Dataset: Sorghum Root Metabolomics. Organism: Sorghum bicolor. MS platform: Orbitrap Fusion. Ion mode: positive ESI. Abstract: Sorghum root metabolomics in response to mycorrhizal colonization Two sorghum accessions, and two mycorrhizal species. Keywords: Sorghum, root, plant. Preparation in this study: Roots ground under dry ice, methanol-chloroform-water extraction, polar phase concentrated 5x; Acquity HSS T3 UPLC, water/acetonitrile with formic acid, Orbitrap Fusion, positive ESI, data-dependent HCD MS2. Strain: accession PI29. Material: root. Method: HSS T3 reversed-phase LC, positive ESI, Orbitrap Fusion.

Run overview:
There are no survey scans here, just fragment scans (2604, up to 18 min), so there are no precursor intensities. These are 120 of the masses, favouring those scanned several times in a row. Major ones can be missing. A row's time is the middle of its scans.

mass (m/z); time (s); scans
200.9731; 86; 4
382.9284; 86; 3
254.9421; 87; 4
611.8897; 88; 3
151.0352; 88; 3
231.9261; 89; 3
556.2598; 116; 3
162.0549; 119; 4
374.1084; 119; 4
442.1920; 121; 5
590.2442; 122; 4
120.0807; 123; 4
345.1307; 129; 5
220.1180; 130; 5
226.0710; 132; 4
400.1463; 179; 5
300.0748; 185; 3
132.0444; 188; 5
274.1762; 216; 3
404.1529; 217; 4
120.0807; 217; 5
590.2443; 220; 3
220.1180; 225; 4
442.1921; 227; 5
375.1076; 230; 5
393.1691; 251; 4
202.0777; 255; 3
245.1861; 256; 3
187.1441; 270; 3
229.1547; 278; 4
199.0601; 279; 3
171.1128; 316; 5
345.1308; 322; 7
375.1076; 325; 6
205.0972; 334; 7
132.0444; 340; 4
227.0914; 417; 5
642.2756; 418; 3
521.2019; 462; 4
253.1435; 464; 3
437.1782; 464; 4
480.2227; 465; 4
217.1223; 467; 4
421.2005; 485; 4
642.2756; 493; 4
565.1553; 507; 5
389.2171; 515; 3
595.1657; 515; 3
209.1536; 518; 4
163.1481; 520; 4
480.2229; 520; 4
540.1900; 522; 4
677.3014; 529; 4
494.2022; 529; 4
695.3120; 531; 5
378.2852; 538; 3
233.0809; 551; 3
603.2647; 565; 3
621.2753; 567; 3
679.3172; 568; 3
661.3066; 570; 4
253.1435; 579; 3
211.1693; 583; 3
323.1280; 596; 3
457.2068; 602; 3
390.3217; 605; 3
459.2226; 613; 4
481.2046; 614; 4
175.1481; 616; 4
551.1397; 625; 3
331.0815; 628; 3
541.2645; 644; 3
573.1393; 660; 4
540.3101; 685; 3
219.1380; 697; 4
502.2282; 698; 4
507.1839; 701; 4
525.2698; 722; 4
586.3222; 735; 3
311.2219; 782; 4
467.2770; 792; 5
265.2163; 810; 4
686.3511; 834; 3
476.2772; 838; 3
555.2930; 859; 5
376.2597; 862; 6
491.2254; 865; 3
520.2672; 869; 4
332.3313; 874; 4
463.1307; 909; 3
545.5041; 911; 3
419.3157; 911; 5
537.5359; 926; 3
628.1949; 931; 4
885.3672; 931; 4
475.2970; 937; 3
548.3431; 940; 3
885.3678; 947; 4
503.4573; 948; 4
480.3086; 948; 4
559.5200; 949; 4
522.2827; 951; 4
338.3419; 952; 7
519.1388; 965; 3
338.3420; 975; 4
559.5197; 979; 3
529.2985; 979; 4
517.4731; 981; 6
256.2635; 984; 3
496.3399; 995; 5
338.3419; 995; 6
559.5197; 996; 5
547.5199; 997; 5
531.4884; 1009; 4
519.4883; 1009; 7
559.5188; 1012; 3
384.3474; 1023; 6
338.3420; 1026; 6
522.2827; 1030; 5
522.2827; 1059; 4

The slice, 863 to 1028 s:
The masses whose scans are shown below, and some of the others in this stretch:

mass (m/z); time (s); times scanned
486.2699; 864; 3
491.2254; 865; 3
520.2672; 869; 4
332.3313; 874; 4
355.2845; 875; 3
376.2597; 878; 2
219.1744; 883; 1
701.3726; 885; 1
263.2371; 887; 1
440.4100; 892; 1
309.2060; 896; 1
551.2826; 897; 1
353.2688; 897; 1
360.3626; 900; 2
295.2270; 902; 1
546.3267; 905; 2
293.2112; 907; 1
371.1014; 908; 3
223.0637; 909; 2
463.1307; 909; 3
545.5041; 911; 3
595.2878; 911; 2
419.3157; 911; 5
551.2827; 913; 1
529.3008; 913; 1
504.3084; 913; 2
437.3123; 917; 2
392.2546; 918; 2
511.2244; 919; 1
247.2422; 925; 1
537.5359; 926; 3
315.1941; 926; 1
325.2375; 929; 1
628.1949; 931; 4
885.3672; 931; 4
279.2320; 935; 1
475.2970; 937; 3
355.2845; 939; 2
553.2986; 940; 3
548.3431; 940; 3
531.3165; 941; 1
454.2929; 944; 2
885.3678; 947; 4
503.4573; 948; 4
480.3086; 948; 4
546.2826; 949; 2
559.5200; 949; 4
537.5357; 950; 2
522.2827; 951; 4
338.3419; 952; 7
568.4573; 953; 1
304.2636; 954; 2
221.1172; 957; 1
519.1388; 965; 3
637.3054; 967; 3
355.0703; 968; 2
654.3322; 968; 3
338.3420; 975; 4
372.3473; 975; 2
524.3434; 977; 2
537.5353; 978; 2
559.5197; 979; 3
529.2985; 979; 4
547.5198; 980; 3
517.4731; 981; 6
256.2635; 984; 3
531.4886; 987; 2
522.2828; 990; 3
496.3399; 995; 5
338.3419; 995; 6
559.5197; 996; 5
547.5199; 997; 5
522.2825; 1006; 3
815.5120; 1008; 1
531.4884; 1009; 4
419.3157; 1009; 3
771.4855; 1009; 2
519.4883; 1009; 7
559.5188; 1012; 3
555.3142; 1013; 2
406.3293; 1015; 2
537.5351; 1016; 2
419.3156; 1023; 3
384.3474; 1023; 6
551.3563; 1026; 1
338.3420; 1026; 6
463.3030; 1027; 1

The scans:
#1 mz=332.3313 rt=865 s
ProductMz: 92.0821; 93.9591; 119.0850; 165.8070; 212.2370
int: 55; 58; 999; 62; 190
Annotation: The ion is C23H42N+.
Peaks:
119.0850 = C9H11+
212.2370 = C14H30N+

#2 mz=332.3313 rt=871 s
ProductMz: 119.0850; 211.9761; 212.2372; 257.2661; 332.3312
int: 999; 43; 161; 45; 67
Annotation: The ion is C23H42N+.
Peaks:
119.0850 = C9H11+
212.2372 = C14H30N+
332.3312 = precursor

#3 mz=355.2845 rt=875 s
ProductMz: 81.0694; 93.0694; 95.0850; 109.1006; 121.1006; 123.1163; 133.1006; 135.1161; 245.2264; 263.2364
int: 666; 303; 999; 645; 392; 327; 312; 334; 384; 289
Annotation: C21H39O4+; most likely C21H38O4 as [M+H]+. No structure assigned. Class: Fatty Acyls.
Peaks:
81.0694 = C6H9+
93.0694 = C7H9+
95.0850 = C7H11+
109.1006 = C8H13+
121.1006 = C9H13+
123.1163 = C9H15+
133.1006 = C10H13+
135.1161 = C10H15+
245.2264 = C18H29+
263.2364 = C18H31O+

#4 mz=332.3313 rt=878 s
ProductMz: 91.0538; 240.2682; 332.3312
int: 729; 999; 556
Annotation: The ion is C23H42N+.
Peaks:
91.0538 = C7H7+
240.2682 = C16H34N+
332.3312 = precursor

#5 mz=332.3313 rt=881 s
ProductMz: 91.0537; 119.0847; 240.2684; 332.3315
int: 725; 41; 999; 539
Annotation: The ion is C23H42N+.
Peaks:
91.0537 = C7H7+
119.0847 = C9H11+
240.2684 = C16H34N+
332.3315 = precursor

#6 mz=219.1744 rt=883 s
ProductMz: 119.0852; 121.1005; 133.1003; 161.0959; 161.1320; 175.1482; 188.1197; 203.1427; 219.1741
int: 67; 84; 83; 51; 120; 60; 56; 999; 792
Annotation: The ion is C15H23O+.
Peaks:
119.0852 = C9H11+
121.1005 = C9H13+
133.1003 = C10H13+
161.0959 = C11H13O+
161.1320 = C12H17+
175.1482 = C13H19+
203.1427 = C14H19O+
219.1741 = precursor

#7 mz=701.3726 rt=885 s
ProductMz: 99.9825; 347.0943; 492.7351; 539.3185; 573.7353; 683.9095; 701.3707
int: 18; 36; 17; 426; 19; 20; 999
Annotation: Ion formula probably C33H58NaO14+.
Peaks:
347.0943 = C12H20NaO10+
701.3707 = precursor

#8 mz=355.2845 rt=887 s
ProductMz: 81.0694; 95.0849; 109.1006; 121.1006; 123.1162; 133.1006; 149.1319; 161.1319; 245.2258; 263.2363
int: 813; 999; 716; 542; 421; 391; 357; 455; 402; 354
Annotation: The ion is C21H39O4+.
Peaks:
81.0694 = C6H9+
95.0849 = C7H11+
109.1006 = C8H13+
121.1006 = C9H13+
123.1162 = C9H15+
133.1006 = C10H13+
149.1319 = C11H17+
161.1319 = C12H17+
245.2258 = C18H29+
263.2363 = C18H31O+

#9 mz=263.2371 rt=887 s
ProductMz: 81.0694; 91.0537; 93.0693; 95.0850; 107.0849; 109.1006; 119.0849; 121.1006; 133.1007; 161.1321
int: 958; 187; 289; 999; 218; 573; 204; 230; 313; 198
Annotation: The ion is C18H31O+. Class: Fatty Acyls.
Peaks:
81.0694 = C6H9+
91.0537 = C7H7+
93.0693 = C7H9+
95.0850 = C7H11+
107.0849 = C8H11+
109.1006 = C8H13+
119.0849 = C9H11+
121.1006 = C9H13+
133.1007 = C10H13+
161.1321 = C12H17+

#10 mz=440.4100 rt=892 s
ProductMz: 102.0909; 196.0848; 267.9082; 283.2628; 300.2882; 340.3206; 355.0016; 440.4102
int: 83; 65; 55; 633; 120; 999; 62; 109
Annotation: C27H54NO3+; most likely C27H53NO3 as [M+H]+. No structure assigned.
Peaks:
102.0909 = C5H12NO+
283.2628 = C18H35O2+
300.2882 = C18H38NO2+
340.3206 = C21H42NO2+
440.4102 = precursor
Candidates for C27H53NO3 [M+H]+, with the chance of each:
CCCCCCCCCCCCCCCC(=O)OCCN1C(C)(C)CC(O)CC1(C)C (in silico) (0.20)
something else (0.80)

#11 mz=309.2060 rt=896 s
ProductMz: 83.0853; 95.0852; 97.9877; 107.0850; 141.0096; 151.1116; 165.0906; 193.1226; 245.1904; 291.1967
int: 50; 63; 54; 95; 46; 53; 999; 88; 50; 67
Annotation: C18H29O4+; most likely C18H28O4 as [M+H]+. No structure assigned.
Peaks:
83.0853 = C6H11+
95.0852 = C7H11+
107.0850 = C8H11+
151.1116 = C10H15O+
165.0906 = C10H13O2+
193.1226 = C12H17O2+

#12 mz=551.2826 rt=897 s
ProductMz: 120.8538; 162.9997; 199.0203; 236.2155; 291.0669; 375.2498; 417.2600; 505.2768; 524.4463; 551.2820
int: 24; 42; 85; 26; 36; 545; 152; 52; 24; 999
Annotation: C27H44NaO10+; most likely C27H44O10 as [M+Na]+. No structure assigned.
Peaks:
162.9997 = C6H4NaO4+
199.0203 = C6H8NaO6+
291.0669 = C9H16NaO9+
375.2498 = C21H36NaO4+
417.2600 = C23H38NaO5+
505.2768 = C26H42NaO8+
551.2820 = precursor

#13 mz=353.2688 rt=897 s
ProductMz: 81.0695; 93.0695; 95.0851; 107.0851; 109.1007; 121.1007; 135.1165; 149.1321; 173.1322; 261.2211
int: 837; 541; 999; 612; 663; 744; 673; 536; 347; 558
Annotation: The ion is C21H37O4+. Possibly formed in the source.
Peaks:
81.0695 = C6H9+
93.0695 = C7H9+
95.0851 = C7H11+
107.0851 = C8H11+
109.1007 = C8H13+
121.1007 = C9H13+
135.1165 = C10H15+
149.1321 = C11H17+
173.1322 = C13H17+
261.2211 = C18H29O+

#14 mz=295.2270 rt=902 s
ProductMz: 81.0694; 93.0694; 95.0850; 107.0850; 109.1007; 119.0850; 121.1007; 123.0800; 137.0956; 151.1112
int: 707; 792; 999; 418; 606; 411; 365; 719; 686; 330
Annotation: The ion is C18H31O3+.
Peaks:
81.0694 = C6H9+
93.0694 = C7H9+
95.0850 = C7H11+
107.0850 = C8H11+
109.1007 = C8H13+
119.0850 = C9H11+
121.1007 = C9H13+
123.0800 = C8H11O+
137.0956 = C9H13O+
151.1112 = C10H15O+

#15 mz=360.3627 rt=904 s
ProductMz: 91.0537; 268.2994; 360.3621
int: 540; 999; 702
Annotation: The ion is C25H46N+.
Peaks:
91.0537 = C7H7+
268.2994 = C18H38N+
360.3621 = precursor

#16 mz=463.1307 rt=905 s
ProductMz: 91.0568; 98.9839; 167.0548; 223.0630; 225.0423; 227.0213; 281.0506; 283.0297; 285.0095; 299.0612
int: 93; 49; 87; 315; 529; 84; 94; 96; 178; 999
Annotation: Reads as siloxane background ion.

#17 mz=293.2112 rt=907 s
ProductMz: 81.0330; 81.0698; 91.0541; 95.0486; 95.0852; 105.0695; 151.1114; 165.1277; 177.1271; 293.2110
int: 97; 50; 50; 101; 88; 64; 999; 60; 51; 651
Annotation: The ion is C18H29O3+.
Peaks:
81.0330 = C5H5O+
81.0698 = C6H9+
91.0541 = C7H7+
95.0486 = C6H7O+
95.0852 = C7H11+
105.0695 = C8H9+
151.1114 = C10H15O+
165.1277 = C11H17O+
177.1271 = C12H17O+
293.2110 = precursor

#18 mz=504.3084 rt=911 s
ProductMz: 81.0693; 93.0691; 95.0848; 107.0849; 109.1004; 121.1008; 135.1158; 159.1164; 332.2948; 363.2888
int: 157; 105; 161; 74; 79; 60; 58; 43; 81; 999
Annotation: Level 3: LPE 20:3 | C25H46NO7P | [M+H]+.
Peaks:
81.0693 = C6H9+
93.0691 = C7H9+
95.0848 = C7H11+
107.0849 = C8H11+
109.1004 = C8H13+
121.1008 = C9H13+
135.1158 = C10H15+
159.1164 = C12H15+
363.2888 = C23H39O3+

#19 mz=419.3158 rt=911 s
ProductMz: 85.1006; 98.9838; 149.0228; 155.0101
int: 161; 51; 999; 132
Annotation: C26H43O4+; most likely C26H42O4 as [M+H]+. No structure assigned.
Peaks:
85.1006 = C6H13+
149.0228 = C8H5O3+

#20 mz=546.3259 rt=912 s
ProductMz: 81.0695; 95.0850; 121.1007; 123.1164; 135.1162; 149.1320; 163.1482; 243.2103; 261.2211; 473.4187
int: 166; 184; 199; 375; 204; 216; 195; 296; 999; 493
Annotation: C27H48NO10+; most likely C27H44O10 as [M+NH4]+. No structure assigned.
Peaks:
81.0695 = C6H9+
95.0850 = C7H11+
121.1007 = C9H13+
123.1164 = C9H15+
135.1162 = C10H15+
149.1320 = C11H17+
163.1482 = C12H19+
243.2103 = C18H27+
261.2211 = C18H29O+

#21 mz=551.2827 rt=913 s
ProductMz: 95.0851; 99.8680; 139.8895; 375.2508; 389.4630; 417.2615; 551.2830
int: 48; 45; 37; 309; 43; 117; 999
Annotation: The ion is C27H44NaO10+.
Peaks:
95.0851 = C7H11+
375.2508 = C23H35O4+
417.2615 = C25H37O5+
551.2830 = precursor

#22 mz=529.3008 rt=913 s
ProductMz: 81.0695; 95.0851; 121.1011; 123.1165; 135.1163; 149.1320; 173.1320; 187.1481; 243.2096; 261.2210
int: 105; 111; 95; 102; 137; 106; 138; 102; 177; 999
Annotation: C27H45O10+; most likely C27H44O10 as [M+H]+. No structure assigned.
Peaks:
81.0695 = C6H9+
95.0851 = C7H11+
121.1011 = C9H13+
123.1165 = C9H15+
135.1163 = C10H15+
149.1320 = C11H17+
173.1320 = C13H17+
187.1481 = C14H19+
243.2096 = C18H27+
261.2210 = C18H29O+

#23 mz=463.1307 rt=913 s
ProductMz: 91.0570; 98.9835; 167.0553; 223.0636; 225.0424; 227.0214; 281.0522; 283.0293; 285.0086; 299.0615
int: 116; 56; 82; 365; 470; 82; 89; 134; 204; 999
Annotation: Reads as siloxane background ion.

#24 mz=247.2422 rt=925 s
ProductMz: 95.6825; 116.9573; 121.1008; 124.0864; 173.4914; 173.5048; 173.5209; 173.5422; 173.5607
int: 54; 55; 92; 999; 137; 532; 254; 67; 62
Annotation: Ion formula probably C18H31+. Possibly formed in the source. Some main peaks are unassigned, so the spectrum may be mixed.

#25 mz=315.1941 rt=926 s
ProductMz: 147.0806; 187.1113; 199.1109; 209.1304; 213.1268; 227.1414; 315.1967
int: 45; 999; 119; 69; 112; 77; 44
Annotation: [M+H]+ of C20H26O3; best candidate, uncertain: CC(C)c1ccc2c(c1)C(=O)CC1C(C)(C(=O)O)CCCC21C.
Peaks:
147.0806 = C10H11O+
187.1113 = C13H15O+
199.1109 = C14H15O+
213.1268 = C15H17O+
227.1414 = C16H19O+
315.1967 = precursor
Candidates for C20H26O3 [M+H]+, with the chance of each:
CC(C)c1ccc2c(c1)C(=O)CC1C(C)(C(=O)O)CCCC21C (0.67)
CC(C)c1ccc2c(c1)C(=O)CC1C(C)(C)CCCC21C(=O)O (0.06)
CC(C)c1ccc2c(c1)C(=O)CC1C(C)(OC=O)CCCC21C (0.05)
CC(C)c1ccc2c(c1)CC(=O)C1C(C)(C(=O)O)CCCC21C (0.04)
CC(C)c1ccc2c(c1)C(=O)CC1(C)C(C(=O)O)CCCC21C (0.04)
something else (0.14)

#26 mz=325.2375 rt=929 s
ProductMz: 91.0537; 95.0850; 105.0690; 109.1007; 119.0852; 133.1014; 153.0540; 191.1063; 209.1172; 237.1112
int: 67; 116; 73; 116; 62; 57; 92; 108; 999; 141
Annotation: Ion formula probably C19H33O4+.
Peaks:
91.0537 = C7H7+
95.0850 = C7H11+
105.0690 = C8H9+
109.1007 = C8H13+
119.0852 = C9H11+
133.1014 = C10H13+
153.0540 = C8H9O3+
209.1172 = C12H17O3+

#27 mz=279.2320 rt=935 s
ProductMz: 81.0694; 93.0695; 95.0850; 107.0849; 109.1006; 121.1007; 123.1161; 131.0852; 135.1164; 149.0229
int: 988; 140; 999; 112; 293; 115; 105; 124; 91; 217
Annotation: Probably FA 18:3, C18H30O2, as [M+H]+.
Peaks:
81.0694 = C6H9+
93.0695 = C7H9+
95.0850 = C7H11+
107.0849 = C8H11+
109.1006 = C8H13+
121.1007 = C9H13+
123.1161 = C9H15+
131.0852 = C10H11+
135.1164 = C10H15+

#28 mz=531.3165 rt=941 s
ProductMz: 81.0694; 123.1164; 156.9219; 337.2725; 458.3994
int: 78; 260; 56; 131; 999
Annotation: Ion formula probably C27H47O10+. This ion alone may not settle the call. Some main peaks are unassigned, so the spectrum may be mixed.

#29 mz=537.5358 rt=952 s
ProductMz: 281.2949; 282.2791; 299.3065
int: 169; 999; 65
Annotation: Tentatively N-[2-(hexadecanoylamino)ethyl]hexadecanamide, CCCCCCCCCCCCCCCC(=O)NCCNC(=O)CCCCCCCCCCCCCCC or a related isomer (C34H68N2O2, [M+H]+).
Peaks:
281.2949 = C18H37N2+
282.2791 = C18H36NO+

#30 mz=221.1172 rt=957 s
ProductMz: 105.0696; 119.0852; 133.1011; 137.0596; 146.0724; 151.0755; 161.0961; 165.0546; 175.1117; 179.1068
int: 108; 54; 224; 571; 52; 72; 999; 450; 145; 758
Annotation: C13H17O3+; most likely C13H16O3 as [M+H]+. No structure assigned.
Peaks:
105.0696 = C8H9+
119.0852 = C9H11+
133.1011 = C10H13+
137.0596 = C8H9O2+
151.0755 = C9H11O2+
161.0961 = C11H13O+
165.0546 = C9H9O3+
175.1117 = C12H15O+
179.1068 = C11H15O2+
Candidates for C13H16O3 [M+H]+, with the chance of each:
CC(=O)C=CC12OC1(C)C=CC(=O)C2(C)C (0.29)
7-tert-butyl-1-oxaspiro[4.5]deca-6,9-diene-2,8-dione, CC(C)(C)C1=CC2(C=CC1=O)CCC(=O)O2 (0.05)
something else (0.66)

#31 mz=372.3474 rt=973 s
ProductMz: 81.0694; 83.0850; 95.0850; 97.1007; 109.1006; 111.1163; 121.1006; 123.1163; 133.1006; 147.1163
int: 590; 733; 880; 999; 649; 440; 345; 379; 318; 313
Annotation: C22H46NO3+; most likely C22H42O3 as [M+NH4]+. No structure assigned.
Peaks:
81.0694 = C6H9+
83.0850 = C6H11+
95.0850 = C7H11+
97.1007 = C7H13+
109.1006 = C8H13+
111.1163 = C8H15+
121.1006 = C9H13+
123.1163 = C9H15+
133.1006 = C10H13+
147.1163 = C11H15+

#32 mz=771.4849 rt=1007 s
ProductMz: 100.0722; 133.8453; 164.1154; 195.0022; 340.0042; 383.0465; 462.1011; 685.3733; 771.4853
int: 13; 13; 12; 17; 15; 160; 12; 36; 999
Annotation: Ion formula probably C39H72NaO13+. This ion alone may not settle the call.

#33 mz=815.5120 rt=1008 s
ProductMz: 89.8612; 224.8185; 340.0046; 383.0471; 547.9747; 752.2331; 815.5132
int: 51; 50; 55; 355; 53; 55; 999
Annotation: Ion formula probably C41H76NaO14+. This ion alone may not settle the call.

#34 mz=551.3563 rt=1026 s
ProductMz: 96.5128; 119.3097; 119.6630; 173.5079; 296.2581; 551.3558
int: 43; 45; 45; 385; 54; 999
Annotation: The ion is C29H52NaO8+. This ion alone may not settle the call.

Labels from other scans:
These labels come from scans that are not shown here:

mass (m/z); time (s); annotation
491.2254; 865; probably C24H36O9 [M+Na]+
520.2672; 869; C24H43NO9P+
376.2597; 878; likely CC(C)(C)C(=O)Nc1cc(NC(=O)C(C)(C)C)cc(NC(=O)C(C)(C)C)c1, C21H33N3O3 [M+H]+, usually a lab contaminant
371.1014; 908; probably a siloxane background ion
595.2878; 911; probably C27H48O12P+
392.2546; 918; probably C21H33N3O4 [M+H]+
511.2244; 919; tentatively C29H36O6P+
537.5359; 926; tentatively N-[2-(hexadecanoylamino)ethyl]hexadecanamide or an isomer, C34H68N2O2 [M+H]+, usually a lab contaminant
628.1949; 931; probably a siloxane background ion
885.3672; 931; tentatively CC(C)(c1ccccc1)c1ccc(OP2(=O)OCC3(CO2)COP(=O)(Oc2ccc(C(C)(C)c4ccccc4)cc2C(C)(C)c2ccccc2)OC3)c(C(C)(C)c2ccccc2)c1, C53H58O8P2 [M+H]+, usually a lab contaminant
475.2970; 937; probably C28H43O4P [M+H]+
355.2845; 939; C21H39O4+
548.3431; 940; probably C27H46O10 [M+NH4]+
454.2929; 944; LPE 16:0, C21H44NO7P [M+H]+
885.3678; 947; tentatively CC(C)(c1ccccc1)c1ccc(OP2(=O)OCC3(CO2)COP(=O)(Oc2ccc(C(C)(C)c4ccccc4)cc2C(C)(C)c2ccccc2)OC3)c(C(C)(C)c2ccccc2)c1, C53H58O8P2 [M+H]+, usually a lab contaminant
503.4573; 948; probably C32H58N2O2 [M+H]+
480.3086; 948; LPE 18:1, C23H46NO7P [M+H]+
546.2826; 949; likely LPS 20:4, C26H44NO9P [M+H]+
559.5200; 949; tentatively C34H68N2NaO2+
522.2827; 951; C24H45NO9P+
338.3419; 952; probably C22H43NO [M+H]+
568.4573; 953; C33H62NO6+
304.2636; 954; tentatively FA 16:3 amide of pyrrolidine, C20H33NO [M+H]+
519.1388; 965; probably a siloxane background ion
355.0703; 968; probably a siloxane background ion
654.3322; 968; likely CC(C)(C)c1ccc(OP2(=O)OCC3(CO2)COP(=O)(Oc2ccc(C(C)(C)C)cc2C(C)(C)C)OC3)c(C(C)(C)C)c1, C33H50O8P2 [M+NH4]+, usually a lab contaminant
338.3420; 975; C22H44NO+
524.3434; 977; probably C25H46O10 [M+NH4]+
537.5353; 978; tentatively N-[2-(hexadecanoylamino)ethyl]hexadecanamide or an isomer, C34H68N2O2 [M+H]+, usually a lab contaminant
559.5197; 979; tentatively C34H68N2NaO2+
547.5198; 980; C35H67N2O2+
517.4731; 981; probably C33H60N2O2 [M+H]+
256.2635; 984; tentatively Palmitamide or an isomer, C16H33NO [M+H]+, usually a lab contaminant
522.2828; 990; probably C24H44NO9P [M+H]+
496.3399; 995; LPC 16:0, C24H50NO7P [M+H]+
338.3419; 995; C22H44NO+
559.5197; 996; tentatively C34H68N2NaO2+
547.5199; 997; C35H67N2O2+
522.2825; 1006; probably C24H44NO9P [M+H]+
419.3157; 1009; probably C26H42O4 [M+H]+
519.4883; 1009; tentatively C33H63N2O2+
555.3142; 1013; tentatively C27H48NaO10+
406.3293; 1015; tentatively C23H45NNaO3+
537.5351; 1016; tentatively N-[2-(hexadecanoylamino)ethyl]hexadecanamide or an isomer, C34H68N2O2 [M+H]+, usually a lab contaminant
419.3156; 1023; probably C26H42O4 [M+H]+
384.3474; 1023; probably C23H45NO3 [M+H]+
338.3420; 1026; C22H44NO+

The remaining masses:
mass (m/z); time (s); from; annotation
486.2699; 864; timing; probably [M+NH4]+ of the molecule that gives 491.2254 (C24H36O9)
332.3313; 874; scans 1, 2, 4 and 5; C23H42N+
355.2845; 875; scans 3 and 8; probably C21H38O4 [M+H]+
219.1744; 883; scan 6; C15H23O+
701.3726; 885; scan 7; tentatively C33H58NaO14+
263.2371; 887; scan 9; C18H31O+
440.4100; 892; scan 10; probably C27H53NO3 [M+H]+
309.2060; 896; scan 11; probably C18H28O4 [M+H]+
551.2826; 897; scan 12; probably C27H44O10 [M+Na]+
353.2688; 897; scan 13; C21H37O4+
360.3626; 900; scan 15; C25H46N+
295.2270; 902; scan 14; C18H31O3+
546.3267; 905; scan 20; probably C27H44O10 [M+NH4]+
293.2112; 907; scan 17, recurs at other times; C18H29O3+ (perhaps background, or a peak's tail)
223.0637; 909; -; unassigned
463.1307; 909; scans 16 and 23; probably a siloxane background ion
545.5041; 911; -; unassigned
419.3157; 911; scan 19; probably C26H42O4 [M+H]+
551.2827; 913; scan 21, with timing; probably [M+Na]+ of the molecule that gives 529.3008 (C27H44O10)
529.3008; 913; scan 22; probably C27H44O10 [M+H]+
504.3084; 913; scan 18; LPE 20:3, C25H46NO7P [M+H]+
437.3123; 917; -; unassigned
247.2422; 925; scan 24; tentatively C18H31+ (the spectrum may be mixed)
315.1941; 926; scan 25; tentatively CC(C)c1ccc2c(c1)C(=O)CC1C(C)(C(=O)O)CCCC21C, C20H26O3 [M+H]+
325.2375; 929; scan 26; tentatively C19H33O4+
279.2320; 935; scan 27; likely FA 18:3, C18H30O2 [M+H]+
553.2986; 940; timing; probably [M+Na]+ of the molecule that gives 548.3431 (C27H46O10)
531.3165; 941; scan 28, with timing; probably [M+H]+ of the molecule that gives 548.3431 (C27H46O10)
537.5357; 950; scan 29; tentatively N-[2-(hexadecanoylamino)ethyl]hexadecanamide or an isomer, C34H68N2O2 [M+H]+, usually a lab contaminant
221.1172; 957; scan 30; probably C13H16O3 [M+H]+
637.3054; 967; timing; probably [M+H]+ of the molecule that gives 654.3322 (C33H50O8P2), usually a lab contaminant
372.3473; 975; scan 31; probably C22H42O3 [M+NH4]+
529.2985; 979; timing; probably [M+Na]+ of the molecule that gives 524.3434 (C25H46O10)
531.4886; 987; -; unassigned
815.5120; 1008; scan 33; tentatively C41H76NaO14+
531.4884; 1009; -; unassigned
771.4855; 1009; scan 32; tentatively C39H72NaO13+
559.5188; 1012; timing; probably [M+Na]+ of the molecule that gives 537.5351 (tentatively N-[2-(hexadecanoylamino)ethyl]hexadecanamide or an isomer), usually a lab contaminant
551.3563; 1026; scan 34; probably C29H52NaO8+
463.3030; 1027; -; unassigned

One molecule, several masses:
- At 865 s, 2 masses probably come from one molecule, C24H36O9: 491.2254 [M+Na]+ and 486.2699 [M+NH4]+.
- At 913 s, 2 masses probably come from one molecule, C27H44O10: 529.3008 [M+H]+ and 551.2827 [M+Na]+.
- At 940 s, 3 masses probably come from one molecule, C27H46O10: 548.3431 [M+NH4]+, 531.3165 [M+H]+ and 553.2986 [M+Na]+.
- At 968 s, 2 masses probably come from one molecule, likely CC(C)(C)c1ccc(OP2(=O)OCC3(CO2)COP(=O)(Oc2ccc(C(C)(C)C)cc2C(C)(C)C)OC3)c(C(C)(C)C)c1 (C33H50O8P2), usually a lab contaminant: 654.3322 [M+NH4]+ and 637.3054 [M+H]+.
- At 977 s, 2 masses probably come from one molecule, C25H46O10: 524.3434 [M+NH4]+ and 529.2985 [M+Na]+.
- At 1016 s, 2 masses probably come from one molecule, tentatively N-[2-(hexadecanoylamino)ethyl]hexadecanamide or an isomer (C34H68N2O2), usually a lab contaminant: 537.5351 [M+H]+ and 559.5188 [M+Na]+.